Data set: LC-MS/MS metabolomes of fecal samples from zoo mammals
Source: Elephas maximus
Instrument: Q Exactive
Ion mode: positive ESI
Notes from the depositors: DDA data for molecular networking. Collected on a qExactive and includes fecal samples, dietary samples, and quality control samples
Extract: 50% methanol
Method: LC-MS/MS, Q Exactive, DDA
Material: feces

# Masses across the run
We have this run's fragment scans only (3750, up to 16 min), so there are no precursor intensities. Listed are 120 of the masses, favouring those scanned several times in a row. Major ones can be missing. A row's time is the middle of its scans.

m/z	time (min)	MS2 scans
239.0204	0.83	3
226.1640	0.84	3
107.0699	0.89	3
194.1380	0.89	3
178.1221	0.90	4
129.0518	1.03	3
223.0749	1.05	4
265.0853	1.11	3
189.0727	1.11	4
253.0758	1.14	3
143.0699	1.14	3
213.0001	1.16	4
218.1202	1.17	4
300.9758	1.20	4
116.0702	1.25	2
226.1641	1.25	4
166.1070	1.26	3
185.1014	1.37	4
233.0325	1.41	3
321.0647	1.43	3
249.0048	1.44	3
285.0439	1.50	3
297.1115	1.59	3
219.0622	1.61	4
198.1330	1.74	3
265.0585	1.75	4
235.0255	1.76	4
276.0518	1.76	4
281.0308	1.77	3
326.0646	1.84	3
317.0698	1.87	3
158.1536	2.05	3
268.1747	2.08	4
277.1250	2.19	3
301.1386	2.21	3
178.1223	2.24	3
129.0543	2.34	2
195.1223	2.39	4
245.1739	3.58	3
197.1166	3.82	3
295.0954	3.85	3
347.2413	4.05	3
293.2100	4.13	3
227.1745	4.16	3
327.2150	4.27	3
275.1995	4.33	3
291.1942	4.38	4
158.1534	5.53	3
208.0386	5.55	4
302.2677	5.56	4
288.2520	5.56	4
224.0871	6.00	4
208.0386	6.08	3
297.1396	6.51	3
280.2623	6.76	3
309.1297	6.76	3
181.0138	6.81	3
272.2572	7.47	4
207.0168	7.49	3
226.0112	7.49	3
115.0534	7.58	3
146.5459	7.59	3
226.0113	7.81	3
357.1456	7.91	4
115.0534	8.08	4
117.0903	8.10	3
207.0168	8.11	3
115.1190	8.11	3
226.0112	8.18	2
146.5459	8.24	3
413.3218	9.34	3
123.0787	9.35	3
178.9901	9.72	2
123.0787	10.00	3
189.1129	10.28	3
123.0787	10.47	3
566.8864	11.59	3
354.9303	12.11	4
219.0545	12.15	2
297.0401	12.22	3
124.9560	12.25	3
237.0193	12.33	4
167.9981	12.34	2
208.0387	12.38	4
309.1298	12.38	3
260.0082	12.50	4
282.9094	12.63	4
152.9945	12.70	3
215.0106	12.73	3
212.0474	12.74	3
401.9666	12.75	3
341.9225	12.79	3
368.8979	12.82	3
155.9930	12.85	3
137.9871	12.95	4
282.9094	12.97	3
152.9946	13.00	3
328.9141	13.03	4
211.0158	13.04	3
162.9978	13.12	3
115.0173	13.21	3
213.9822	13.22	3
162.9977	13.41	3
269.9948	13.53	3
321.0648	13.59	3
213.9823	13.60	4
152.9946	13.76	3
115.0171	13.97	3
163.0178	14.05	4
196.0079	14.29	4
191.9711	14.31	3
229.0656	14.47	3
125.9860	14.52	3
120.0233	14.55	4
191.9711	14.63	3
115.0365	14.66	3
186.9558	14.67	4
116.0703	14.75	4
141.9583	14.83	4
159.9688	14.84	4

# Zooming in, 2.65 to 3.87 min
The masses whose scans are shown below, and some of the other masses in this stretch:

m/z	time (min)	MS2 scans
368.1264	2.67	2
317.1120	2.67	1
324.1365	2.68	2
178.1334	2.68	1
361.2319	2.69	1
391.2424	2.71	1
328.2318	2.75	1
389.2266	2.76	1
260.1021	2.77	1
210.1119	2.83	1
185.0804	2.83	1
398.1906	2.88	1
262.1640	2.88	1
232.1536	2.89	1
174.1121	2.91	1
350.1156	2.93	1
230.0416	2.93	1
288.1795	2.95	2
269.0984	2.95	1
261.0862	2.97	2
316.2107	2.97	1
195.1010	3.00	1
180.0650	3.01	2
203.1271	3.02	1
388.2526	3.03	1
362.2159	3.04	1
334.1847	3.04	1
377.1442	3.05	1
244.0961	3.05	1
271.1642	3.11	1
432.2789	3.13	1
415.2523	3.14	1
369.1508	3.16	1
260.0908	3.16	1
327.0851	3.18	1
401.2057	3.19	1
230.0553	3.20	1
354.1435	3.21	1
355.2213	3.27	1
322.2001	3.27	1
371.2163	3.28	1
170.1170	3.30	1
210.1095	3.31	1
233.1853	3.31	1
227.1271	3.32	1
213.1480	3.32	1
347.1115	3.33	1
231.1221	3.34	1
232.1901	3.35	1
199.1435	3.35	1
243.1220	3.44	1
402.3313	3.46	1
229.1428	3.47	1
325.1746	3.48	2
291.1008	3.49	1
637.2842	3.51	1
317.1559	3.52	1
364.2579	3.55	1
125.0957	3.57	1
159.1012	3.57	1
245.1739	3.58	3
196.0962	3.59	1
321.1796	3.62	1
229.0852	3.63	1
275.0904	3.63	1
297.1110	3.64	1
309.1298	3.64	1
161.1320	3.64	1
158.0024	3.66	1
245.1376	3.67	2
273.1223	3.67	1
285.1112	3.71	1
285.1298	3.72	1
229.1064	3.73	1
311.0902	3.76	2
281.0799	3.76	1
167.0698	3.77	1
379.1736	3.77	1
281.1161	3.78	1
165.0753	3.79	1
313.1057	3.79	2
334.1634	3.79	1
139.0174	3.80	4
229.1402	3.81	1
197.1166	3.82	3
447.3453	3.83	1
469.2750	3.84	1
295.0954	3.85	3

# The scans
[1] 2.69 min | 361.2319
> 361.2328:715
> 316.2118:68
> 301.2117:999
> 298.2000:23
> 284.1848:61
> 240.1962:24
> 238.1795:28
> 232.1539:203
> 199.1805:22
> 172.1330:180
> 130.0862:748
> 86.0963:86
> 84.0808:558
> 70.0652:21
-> Ion C17H33N2O6+, likely [M+H]+ of C17H32N2O6; structure open. Likely class: Carboxylic acids and derivatives.
Peak formulas, by exact mass: 84.0808 C5H10N+; 86.0963 C5H12N+; 130.0862 C6H12NO2+; 172.1330 C9H18NO2+; 232.1539 C11H22NO4+; 284.1848 C15H26NO4+; 301.2117 C15H29N2O4+; 316.2118 C16H30NO5+; 361.2328 C17H33N2O6+ precursor

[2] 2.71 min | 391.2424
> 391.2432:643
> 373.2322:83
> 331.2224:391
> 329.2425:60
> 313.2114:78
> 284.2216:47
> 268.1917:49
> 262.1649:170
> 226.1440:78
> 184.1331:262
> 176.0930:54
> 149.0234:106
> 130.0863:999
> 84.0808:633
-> Ion C18H35N2O7+, likely [M+H]+ of C18H34N2O7; structure open. Likely class: Carboxylic acids and derivatives.
Peak formulas, by exact mass: 84.0808 C5H10N+; 130.0863 C6H12NO2+; 149.0234 C8H5O3+; 184.1331 C10H18NO2+; 226.1440 C12H20NO3+; 262.1649 C12H24NO5+; 284.2216 C16H30NO3+; 313.2114 C16H29N2O4+; 329.2425 C17H33N2O4+; 331.2224 C16H31N2O5+; 373.2322 C18H33N2O6+; 391.2432 C18H35N2O7+ precursor

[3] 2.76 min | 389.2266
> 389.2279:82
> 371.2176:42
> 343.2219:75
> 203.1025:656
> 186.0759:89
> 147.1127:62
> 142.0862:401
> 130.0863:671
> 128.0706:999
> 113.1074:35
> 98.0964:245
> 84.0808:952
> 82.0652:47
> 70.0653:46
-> Ion C18H33N2O7+, likely [M+H]+ of C18H32N2O7; structure open. Likely class: Carboxylic acids and derivatives.
Peak formulas, by exact mass: 70.0653 C4H8N+; 82.0652 C5H8N+; 84.0808 C5H10N+; 98.0964 C6H12N+; 128.0706 C6H10NO2+; 130.0863 C6H12NO2+; 142.0862 C7H12NO2+; 147.1127 C6H15N2O2+; 186.0759 C8H12NO4+; 203.1025 C8H15N2O4+; 343.2219 C17H31N2O5+; 371.2176 C18H31N2O6+; 389.2279 C18H33N2O7+ precursor

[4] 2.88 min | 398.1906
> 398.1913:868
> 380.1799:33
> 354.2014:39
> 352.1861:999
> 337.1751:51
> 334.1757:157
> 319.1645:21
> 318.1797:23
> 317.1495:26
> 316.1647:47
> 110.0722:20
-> Best ion formula, uncertain: C18H28N3O7+.
Peak formulas, by exact mass: 316.1647 C17H22N3O3+; 334.1757 C17H24N3O4+; 337.1751 C17H25N2O5+; 352.1861 C17H26N3O5+; 398.1913 C18H28N3O7+ precursor

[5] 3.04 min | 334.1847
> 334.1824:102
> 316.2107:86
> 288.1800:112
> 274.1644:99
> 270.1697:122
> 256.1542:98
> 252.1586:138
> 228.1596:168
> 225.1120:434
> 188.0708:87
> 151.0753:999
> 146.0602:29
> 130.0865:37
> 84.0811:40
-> Best ion formula, uncertain: C15H28NO7+.
Peak formulas, by exact mass: 84.0811 C5H10N+; 151.0753 C9H11O2+; 225.1120 C12H17O4+; 228.1596 C12H22NO3+; 252.1586 C14H22NO3+; 256.1542 C13H22NO4+; 270.1697 C14H24NO4+; 274.1644 C13H24NO5+; 288.1800 C14H26NO5+; 334.1824 C15H28NO7+ precursor

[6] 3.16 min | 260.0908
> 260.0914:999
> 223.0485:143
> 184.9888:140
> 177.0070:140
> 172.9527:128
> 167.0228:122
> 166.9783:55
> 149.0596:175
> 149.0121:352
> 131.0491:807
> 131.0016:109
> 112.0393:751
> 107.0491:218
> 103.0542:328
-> Ion formula C14H14NO4+; adduct and structure open. This scan alone may not settle the call.
Peak formulas, by exact mass: 103.0542 C8H7+; 107.0491 C7H7O+; 112.0393 C5H6NO2+; 131.0491 C9H7O+; 149.0596 C9H9O2+; 260.0914 C14H14NO4+ precursor

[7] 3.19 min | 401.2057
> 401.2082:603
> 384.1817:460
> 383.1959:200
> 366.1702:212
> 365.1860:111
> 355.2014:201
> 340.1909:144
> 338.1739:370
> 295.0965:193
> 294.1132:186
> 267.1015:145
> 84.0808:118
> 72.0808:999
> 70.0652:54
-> Ion C22H29N2O5+, likely [M+H]+ of C22H28N2O5; structure open.
Peak formulas, by exact mass: 70.0652 C4H8N+; 72.0808 C4H10N+; 84.0808 C5H10N+; 267.1015 C17H15O3+; 340.1909 C21H26NO3+; 355.2014 C21H27N2O3+; 365.1860 C22H25N2O3+; 366.1702 C22H24NO4+; 383.1959 C22H27N2O4+; 384.1817 C22H26NO5+; 401.2082 C22H29N2O5+ precursor

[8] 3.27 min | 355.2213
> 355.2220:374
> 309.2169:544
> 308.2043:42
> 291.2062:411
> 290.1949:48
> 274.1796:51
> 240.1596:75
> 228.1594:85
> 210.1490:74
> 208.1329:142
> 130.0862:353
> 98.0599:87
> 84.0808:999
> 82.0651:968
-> Best ion formula, uncertain: C18H31N2O5+. This ion alone may not settle the call.
Peak formulas, by exact mass: 82.0651 C5H8N+; 84.0808 C5H10N+; 98.0599 C5H8NO+; 130.0862 C6H12NO2+; 208.1329 C12H18NO2+; 210.1490 C12H20NO2+; 228.1594 C12H22NO3+; 240.1596 C13H22NO3+; 274.1796 C17H24NO2+; 291.2062 C17H27N2O2+; 309.2169 C17H29N2O3+; 355.2220 C18H31N2O5+ precursor

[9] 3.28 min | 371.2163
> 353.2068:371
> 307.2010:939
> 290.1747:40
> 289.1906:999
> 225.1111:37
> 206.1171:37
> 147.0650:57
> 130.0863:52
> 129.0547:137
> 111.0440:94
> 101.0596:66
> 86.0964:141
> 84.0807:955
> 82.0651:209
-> Ion formula C18H31N2O6+; adduct and structure open.
Peak formulas, by exact mass: 82.0651 C5H8N+; 84.0807 C5H10N+; 86.0964 C5H12N+; 101.0596 C5H9O2+; 111.0440 C6H7O2+; 129.0547 C6H9O3+; 130.0863 C6H12NO2+; 147.0650 C6H11O4+; 289.1906 C17H25N2O2+; 290.1747 C17H24NO3+; 307.2010 C17H27N2O3+; 353.2068 C18H29N2O5+

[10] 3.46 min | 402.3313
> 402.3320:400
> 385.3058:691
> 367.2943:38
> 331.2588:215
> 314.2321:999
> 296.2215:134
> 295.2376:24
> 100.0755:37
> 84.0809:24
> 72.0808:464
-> Ion C21H44N3O4+, likely [M+H]+ of C21H43N3O4; structure open.
Ranked candidates for C21H43N3O4 [M+H]+: NCCCCNCCCNC(=O)CC(O)CCCCCCCCCCC(=O)O (in silico) (0.07); NCCCNCCCCNC(=O)CC(O)CCCCCCCCCCC(=O)O (in silico) (0.04); none of these (0.89)
Peak formulas, by exact mass: 72.0808 C4H10N+; 314.2321 C17H32NO4+; 331.2588 C17H35N2O4+; 385.3058 C21H41N2O4+; 402.3320 C21H44N3O4+ precursor

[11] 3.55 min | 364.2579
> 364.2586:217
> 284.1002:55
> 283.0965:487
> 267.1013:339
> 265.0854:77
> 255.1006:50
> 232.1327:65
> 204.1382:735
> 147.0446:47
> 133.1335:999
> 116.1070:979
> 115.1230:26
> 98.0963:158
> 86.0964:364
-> Ion C20H34N3O3+, likely [M+H]+ of C20H33N3O3; structure open.
Peak formulas, by exact mass: 86.0964 C5H12N+; 98.0963 C6H12N+; 116.1070 C6H14NO+; 133.1335 C6H17N2O+; 147.0446 C9H7O2+; 204.1382 C13H18NO+; 232.1327 C14H18NO2+; 364.2586 C20H34N3O3+ precursor

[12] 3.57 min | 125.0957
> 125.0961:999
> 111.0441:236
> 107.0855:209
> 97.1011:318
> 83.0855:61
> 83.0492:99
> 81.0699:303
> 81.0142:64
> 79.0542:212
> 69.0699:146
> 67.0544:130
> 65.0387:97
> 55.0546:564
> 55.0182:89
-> Ion formula C8H13O+; adduct and structure open.
Peak formulas, by exact mass: 55.0182 C3H3O+; 55.0546 C4H7+; 65.0387 C5H5+; 67.0544 C5H7+; 69.0699 C5H9+; 79.0542 C6H7+; 81.0699 C6H9+; 83.0492 C5H7O+; 83.0855 C6H11+; 97.1011 C7H13+; 107.0855 C8H11+; 125.0961 C8H13O+ precursor

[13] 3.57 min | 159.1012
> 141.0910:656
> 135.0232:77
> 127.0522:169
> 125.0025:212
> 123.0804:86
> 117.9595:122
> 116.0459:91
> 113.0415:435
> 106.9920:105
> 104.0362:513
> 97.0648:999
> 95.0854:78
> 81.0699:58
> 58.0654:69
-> Ion C8H15O3+, likely [M+H]+ of C8H14O3; structure open.
Peak formulas, by exact mass: 81.0699 C6H9+; 95.0854 C7H11+; 97.0648 C6H9O+; 123.0804 C8H11O+; 141.0910 C8H13O2+

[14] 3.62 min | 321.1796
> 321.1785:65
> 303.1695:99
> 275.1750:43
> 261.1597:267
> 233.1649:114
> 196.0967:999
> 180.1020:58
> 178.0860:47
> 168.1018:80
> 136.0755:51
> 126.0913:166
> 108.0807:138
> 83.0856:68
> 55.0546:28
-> Best ion formula, uncertain: C17H25N2O4+.
Peak formulas, by exact mass: 83.0856 C6H11+; 108.0807 C7H10N+; 126.0913 C7H12NO+; 136.0755 C8H10NO+; 168.1018 C9H14NO2+; 178.0860 C10H12NO2+; 180.1020 C10H14NO2+; 196.0967 C10H14NO3+; 233.1649 C14H21N2O+; 261.1597 C15H21N2O2+; 275.1750 C16H23N2O2+; 303.1695 C17H23N2O3+; 321.1785 C17H25N2O4+ precursor

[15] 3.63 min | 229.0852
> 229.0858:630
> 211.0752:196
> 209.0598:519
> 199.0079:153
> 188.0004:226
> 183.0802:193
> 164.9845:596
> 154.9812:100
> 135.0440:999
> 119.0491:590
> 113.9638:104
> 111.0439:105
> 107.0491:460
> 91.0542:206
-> [M+H]+ of C14H12O3; a weak lead is Resveratrol, Oc1ccc(C=Cc2cc(O)cc(O)c2)cc1 or something close to it.
Ranked candidates for C14H12O3 [M+H]+: Resveratrol, Oc1ccc(C=Cc2cc(O)cc(O)c2)cc1 (0.23); 5-[(E)-2-(2-hydroxyphenyl)ethenyl]benzene-1,3-diol, Oc1cc(O)cc(C=Cc2ccccc2O)c1 (0.08); 5-[(E)-2-(3-hydroxyphenyl)ethenyl]benzene-1,3-diol, Oc1cccc(C=Cc2cc(O)cc(O)c2)c1 (0.03); none of these (0.66)
Peak formulas, by exact mass: 91.0542 C7H7+; 107.0491 C7H7O+; 111.0439 C6H7O2+; 119.0491 C8H7O+; 135.0440 C8H7O2+; 183.0802 C13H11O+; 211.0752 C14H11O2+; 229.0858 C14H13O3+ precursor

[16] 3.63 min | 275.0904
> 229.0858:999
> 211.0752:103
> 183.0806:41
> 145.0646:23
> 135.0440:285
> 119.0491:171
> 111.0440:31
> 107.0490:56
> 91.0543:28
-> Ion C15H15O5+, likely [M+H]+ of C15H14O5; structure open. Likely class: Stilbenes.
Peak formulas, by exact mass: 107.0490 C7H7O+; 119.0491 C8H7O+; 135.0440 C8H7O2+; 183.0806 C13H11O+; 211.0752 C14H11O2+; 229.0858 C14H13O3+

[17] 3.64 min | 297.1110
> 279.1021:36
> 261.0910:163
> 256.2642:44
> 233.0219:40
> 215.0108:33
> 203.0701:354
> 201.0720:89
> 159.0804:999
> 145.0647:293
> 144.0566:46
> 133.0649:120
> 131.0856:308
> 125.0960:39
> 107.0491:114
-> Ion formula C18H17O4+; adduct and structure open.
Peak formulas, by exact mass: 107.0491 C7H7O+; 131.0856 C10H11+; 133.0649 C9H9O+; 145.0647 C10H9O+; 159.0804 C11H11O+; 203.0701 C12H11O3+; 261.0910 C18H13O2+

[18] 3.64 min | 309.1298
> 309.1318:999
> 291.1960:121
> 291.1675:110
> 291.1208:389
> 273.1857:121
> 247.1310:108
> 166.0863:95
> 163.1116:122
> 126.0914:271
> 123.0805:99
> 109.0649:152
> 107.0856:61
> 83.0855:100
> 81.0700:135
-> Ion C14H22NaO6+, likely [M+Na]+ of C14H22O6; structure open.
Peak formulas, by exact mass: 81.0700 C6H9+; 83.0855 C6H11+; 107.0856 C8H11+; 109.0649 C7H9O+; 123.0805 C8H11O+; 163.1116 C11H15O+; 247.1310 C13H20NaO3+; 291.1208 C14H20NaO5+; 309.1318 C14H22NaO6+ precursor

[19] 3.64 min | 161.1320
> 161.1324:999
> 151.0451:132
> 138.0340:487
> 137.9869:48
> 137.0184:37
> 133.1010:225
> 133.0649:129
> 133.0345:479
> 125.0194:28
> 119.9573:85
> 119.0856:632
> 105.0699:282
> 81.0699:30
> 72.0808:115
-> Ion formula C12H17+; adduct and structure open. This scan alone may not settle the call.

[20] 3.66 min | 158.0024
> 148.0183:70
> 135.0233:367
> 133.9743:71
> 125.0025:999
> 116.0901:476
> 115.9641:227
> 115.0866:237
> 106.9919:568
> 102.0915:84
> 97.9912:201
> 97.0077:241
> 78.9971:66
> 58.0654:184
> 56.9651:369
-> Reads as calcium adduct ion (CaC6H4N3+).

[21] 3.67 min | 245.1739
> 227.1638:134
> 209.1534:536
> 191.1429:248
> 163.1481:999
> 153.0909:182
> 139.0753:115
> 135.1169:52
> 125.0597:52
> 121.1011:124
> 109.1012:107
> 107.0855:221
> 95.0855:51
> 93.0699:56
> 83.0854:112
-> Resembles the [M+H]+ spectrum of 3-hydroxylauric acid (CCCCCCCCCC(O)CC(=O)O, m/z 217.1798); the precursor differs by +CO. That gives C13H24O4 ([M+H]+). The link is tentative.
Peak formulas, by exact mass: 83.0854 C6H11+; 93.0699 C7H9+; 95.0855 C7H11+; 107.0855 C8H11+; 109.1012 C8H13+; 121.1011 C9H13+; 125.0597 C7H9O2+; 135.1169 C10H15+; 163.1481 C12H19+; 191.1429 C13H19O+; 209.1534 C13H21O2+; 227.1638 C13H23O3+

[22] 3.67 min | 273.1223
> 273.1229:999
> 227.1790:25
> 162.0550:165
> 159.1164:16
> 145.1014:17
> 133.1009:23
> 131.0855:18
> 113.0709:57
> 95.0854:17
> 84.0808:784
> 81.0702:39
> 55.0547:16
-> Best ion formula, uncertain: C15H17N2O3+.
Ranked candidates for C15H16N2O3 [M+H]+: N-(2-oxochromen-6-yl)piperidine-2-carboxamide, O=C(Nc1ccc2oc(=O)ccc2c1)C1CCCCN1 (0.07); 1-oxo-2-[(3S)-2-oxoazepan-3-yl]-3H-isoindole-4-carbaldehyde, O=Cc1cccc2c1CN(C1CCCCNC1=O)C2=O (0.04); 4-methyl-2-[(3S)-2-oxoazepan-3-yl]isoindole-1,3-dione, Cc1cccc2c1C(=O)N(C1CCCCNC1=O)C2=O (0.03); none of these (0.86)
Peak formulas, by exact mass: 81.0702 C6H9+; 84.0808 C5H10N+; 113.0709 C5H9N2O+; 162.0550 C9H8NO2+; 273.1229 C15H17N2O3+ precursor

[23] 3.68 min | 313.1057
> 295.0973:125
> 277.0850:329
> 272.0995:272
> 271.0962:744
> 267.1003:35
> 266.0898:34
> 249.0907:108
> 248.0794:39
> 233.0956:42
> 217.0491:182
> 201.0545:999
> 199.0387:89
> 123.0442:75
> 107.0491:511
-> Ion formula C18H17O5+; adduct and structure open.
Peak formulas, by exact mass: 107.0491 C7H7O+; 123.0442 C7H7O2+; 199.0387 C12H7O3+; 201.0545 C12H9O3+; 217.0491 C12H9O4+; 233.0956 C17H13O+; 249.0907 C17H13O2+; 271.0962 C16H15O4+; 277.0850 C18H13O3+; 295.0973 C18H15O4+

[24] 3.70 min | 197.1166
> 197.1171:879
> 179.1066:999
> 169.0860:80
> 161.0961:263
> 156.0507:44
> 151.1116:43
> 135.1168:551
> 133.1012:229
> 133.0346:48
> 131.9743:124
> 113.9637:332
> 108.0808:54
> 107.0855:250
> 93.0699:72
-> Likely Loliolide, CC1(C)CC(O)CC2(C)OC(=O)C=C12 (C11H16O3, [M+H]+). Likely class: Benzofurans.
Ranked candidates for C11H16O3 [M+H]+: Loliolide, CC1(C)CC(O)CC2(C)OC(=O)C=C12 (0.82); none of these (0.18)
Peak formulas, by exact mass: 93.0699 C7H9+; 107.0855 C8H11+; 133.1012 C10H13+; 135.1168 C10H15+; 151.1116 C10H15O+; 161.0961 C11H13O+; 169.0860 C9H13O3+; 179.1066 C11H15O2+; 197.1171 C11H17O3+ precursor

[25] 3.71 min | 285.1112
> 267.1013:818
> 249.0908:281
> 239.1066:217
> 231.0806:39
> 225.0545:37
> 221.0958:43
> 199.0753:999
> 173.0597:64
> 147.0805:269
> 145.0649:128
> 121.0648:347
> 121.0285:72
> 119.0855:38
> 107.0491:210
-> Ion C17H17O4+, likely [M+H]+ of C17H16O4; structure open.
Peak formulas, by exact mass: 107.0491 C7H7O+; 121.0285 C7H5O2+; 121.0648 C8H9O+; 145.0649 C10H9O+; 147.0805 C10H11O+; 173.0597 C11H9O2+; 199.0753 C13H11O2+; 221.0958 C16H13O+; 239.1066 C16H15O2+; 249.0908 C17H13O2+; 267.1013 C17H15O3+

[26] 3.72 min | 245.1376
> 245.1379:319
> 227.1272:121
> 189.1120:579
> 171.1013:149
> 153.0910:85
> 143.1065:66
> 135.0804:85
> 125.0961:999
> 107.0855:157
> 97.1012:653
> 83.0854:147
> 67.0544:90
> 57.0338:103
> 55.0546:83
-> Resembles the [M+H]+ spectrum of Diethyl 2-methyl-3-oxosuccinate (CCOC(=O)C(=O)C(C)C(=O)OCC, m/z 203.0914); the precursor differs by +C3H6. Formula C12H20O5, [M+H]+. The scaffold is a hypothesis.
Peak formulas, by exact mass: 55.0546 C4H7+; 57.0338 C3H5O+; 67.0544 C5H7+; 83.0854 C6H11+; 97.1012 C7H13+; 107.0855 C8H11+; 125.0961 C8H13O+; 135.0804 C9H11O+; 153.0910 C9H13O2+; 171.1013 C9H15O3+; 189.1120 C9H17O4+; 245.1379 C12H21O5+ precursor

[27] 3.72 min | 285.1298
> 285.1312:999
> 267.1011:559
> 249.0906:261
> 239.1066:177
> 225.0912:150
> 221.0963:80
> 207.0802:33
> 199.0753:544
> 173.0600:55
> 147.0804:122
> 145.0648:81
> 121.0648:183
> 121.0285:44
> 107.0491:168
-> Reads as calcium adduct ion (CaC12H25N2OS+).

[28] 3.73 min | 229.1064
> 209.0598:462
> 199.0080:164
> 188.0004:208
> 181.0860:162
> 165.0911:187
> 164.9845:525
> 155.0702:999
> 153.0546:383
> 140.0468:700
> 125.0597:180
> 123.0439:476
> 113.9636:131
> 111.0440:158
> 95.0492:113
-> Ion C11H17O5+, likely [M+H]+ of C11H16O5; structure open.
Ranked candidates for C11H16O5 [M+H]+: 3-(2,6-dimethoxyphenoxy)propane-1,2-diol, COc1cccc(OC)c1OCC(O)CO (0.48); 3-(2,3-dimethoxyphenoxy)propane-1,2-diol, COc1cccc(OCC(O)CO)c1OC (0.05); none of these (0.47)
Peak formulas, by exact mass: 95.0492 C6H7O+; 111.0440 C6H7O2+; 123.0439 C7H7O2+; 125.0597 C7H9O2+; 140.0468 C7H8O3+•; 153.0546 C8H9O3+; 155.0702 C8H11O3+; 165.0911 C10H13O2+; 181.0860 C10H13O3+

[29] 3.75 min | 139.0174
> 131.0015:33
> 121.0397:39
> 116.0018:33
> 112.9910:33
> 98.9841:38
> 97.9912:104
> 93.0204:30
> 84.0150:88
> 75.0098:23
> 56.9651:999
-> Reads as calcium adduct ion (CaC4H7N2O+).

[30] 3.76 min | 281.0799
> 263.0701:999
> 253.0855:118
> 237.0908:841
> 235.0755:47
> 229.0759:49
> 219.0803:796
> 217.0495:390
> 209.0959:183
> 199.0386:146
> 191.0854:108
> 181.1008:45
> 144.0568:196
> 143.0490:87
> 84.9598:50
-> Ion formula C17H13O4+; adduct and structure open. Likely class: Naphthalenes.
Peak formulas, by exact mass: 143.0490 C10H7O+; 144.0568 C10H8O+•; 181.1008 C14H13+; 191.0854 C15H11+; 199.0386 C12H7O3+; 209.0959 C15H13O+; 217.0495 C12H9O4+; 219.0803 C16H11O+; 235.0755 C16H11O2+; 237.0908 C16H13O2+; 253.0855 C16H13O3+; 263.0701 C17H11O3+

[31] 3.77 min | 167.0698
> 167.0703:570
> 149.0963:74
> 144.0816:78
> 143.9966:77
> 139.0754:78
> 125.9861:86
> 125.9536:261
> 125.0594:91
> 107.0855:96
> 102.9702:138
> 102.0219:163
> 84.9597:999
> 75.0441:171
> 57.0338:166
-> Ion formula C9H11O3+; adduct and structure open. This scan alone may not settle the call. Some main peaks are unassigned, so the spectrum may be mixed.

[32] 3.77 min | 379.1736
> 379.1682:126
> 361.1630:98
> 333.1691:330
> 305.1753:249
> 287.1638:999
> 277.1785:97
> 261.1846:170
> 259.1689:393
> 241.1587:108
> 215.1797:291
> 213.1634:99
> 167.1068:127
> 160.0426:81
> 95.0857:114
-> Ion C20H27O7+, likely [M+H]+ of C20H26O7; structure open.
Ranked candidates for C20H26O7 [M+H]+: gibberellin A17, C=C1CC23CC1(O)CCC2C1(C(=O)O)CCCC(C)(C(=O)O)C1C3C(=O)O (0.08); Viburspiran, CCCCCC1C2C(=O)OC(=O)C23CCC12C(=O)OC(=O)C2CC(C)C3O (0.08); none of these (0.84)
Peak formulas, by exact mass: 95.0857 C7H11+; 167.1068 C10H15O2+; 213.1634 C16H21+; 215.1797 C16H23+; 241.1587 C17H21O+; 259.1689 C17H23O2+; 261.1846 C17H25O2+; 287.1638 C18H23O3+; 305.1753 C18H25O4+; 333.1691 C19H25O5+

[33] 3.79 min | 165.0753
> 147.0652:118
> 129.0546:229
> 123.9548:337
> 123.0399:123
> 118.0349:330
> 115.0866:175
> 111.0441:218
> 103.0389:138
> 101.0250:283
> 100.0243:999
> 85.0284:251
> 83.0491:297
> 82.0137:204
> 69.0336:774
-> Ion C6H13O5+, likely [M+H]+ of C6H12O5; structure open. Some main peaks are unassigned, so the spectrum may be mixed.

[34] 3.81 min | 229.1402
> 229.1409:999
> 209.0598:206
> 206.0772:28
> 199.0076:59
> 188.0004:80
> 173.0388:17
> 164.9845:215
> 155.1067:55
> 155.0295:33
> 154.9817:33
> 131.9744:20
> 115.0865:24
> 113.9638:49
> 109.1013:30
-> Best ion formula, uncertain: C10H22NaO4+. This ion alone may not settle the call.

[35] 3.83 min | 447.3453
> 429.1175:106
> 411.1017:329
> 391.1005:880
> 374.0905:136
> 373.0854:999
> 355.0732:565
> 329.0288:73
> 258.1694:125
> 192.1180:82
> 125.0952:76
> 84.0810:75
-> Best ion formula, uncertain: C28H47O4+. This scan alone may not settle the call. Some main peaks are unassigned, so the spectrum may be mixed.

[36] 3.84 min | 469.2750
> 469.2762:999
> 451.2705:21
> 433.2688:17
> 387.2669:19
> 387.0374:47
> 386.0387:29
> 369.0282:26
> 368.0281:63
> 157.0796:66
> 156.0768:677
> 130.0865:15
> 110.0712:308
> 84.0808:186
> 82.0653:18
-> By mass alone: 156.0768 C6H10N3O2+, 110.0712 C5H8N3+, 84.0808 C5H10N+.

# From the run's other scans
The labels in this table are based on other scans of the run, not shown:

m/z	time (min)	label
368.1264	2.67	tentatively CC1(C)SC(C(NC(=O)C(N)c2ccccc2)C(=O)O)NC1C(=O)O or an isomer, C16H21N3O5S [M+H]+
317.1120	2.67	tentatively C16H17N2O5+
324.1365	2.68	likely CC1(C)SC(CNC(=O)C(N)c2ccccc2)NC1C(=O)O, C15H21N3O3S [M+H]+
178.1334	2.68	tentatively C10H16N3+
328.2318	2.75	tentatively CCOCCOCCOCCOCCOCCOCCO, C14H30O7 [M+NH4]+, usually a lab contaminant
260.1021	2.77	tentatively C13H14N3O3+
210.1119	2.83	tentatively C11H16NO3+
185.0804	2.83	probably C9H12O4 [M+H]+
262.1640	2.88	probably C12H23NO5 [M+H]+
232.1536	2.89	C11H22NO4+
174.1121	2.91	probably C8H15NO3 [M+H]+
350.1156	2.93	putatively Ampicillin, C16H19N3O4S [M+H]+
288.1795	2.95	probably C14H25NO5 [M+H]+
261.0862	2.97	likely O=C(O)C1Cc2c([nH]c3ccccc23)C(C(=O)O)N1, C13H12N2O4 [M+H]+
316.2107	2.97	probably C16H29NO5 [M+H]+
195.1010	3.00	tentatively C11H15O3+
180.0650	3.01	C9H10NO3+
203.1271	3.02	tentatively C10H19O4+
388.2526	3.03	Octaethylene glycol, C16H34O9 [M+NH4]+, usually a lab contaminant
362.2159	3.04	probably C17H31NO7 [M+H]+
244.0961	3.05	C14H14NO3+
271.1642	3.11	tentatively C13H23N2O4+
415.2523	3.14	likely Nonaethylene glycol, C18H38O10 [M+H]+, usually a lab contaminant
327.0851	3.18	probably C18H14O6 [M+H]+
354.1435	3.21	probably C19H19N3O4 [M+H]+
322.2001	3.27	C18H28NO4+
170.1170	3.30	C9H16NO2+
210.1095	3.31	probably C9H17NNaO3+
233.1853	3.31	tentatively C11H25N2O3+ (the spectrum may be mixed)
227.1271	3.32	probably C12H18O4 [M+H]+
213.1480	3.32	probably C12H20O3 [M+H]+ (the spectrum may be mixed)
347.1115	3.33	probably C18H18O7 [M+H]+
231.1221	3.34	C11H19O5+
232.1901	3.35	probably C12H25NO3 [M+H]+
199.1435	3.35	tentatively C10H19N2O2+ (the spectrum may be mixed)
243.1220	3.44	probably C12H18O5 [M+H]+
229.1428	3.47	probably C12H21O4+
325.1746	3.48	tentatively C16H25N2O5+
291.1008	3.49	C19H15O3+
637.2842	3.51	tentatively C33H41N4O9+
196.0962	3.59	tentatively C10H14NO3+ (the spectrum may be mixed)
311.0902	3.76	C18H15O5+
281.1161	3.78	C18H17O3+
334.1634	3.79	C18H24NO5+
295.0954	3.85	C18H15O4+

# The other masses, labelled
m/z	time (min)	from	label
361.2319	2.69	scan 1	probably C17H32N2O6 [M+H]+
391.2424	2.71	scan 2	probably C18H34N2O7 [M+H]+
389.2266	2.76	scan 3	probably C18H32N2O7 [M+H]+
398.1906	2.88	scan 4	tentatively C18H28N3O7+
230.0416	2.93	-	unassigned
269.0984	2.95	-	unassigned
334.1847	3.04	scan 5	tentatively C15H28NO7+
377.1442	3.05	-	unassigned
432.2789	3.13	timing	probably [M+NH4]+ of the molecule that gives 415.2523 (likely Nonaethylene glycol), usually a lab contaminant
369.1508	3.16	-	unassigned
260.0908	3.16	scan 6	probably C14H14NO4+
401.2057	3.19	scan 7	probably C22H28N2O5 [M+H]+
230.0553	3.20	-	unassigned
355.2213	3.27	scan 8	tentatively C18H31N2O5+
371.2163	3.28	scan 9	C18H31N2O6+
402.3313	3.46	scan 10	probably C21H43N3O4 [M+H]+
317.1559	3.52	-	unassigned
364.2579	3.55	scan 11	probably C20H33N3O3 [M+H]+
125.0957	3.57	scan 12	C8H13O+
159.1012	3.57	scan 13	probably C8H14O3 [M+H]+
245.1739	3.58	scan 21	probably C13H24O4 [M+H]+
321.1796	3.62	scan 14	tentatively C17H25N2O4+
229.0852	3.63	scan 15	tentatively Resveratrol or an isomer, C14H12O3 [M+H]+
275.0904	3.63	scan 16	probably C15H14O5 [M+H]+
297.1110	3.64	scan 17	C18H17O4+
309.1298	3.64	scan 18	probably C14H22O6 [M+Na]+
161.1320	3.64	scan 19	probably C12H17+
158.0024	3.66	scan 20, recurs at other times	probably a calcium adduct ion (perhaps background, or a peak's tail)
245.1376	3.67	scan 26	probably C12H20O5 [M+H]+
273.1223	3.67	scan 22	tentatively C15H17N2O3+
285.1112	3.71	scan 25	probably C17H16O4 [M+H]+
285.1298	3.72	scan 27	probably a calcium adduct ion
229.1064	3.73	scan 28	probably C11H16O5 [M+H]+
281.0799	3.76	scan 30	C17H13O4+
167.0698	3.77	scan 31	probably C9H11O3+ (the spectrum may be mixed)
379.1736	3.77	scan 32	probably C20H26O7 [M+H]+
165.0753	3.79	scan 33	probably C6H12O5 [M+H]+ (the spectrum may be mixed)
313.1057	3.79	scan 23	C18H17O5+
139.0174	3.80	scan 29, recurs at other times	probably a calcium adduct ion (perhaps background, or a peak's tail)
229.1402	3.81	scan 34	tentatively C10H22NaO4+
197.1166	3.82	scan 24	likely Loliolide, C11H16O3 [M+H]+
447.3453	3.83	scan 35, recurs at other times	tentatively C28H47O4+ (the spectrum may be mixed) (perhaps background, or a peak's tail)
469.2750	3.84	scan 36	unassigned

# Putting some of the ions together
- At 3.14 min, 2 masses probably come from one molecule, likely Nonaethylene glycol (C18H38O10), usually a lab contaminant: 415.2523 [M+H]+ and 432.2789 [M+NH4]+.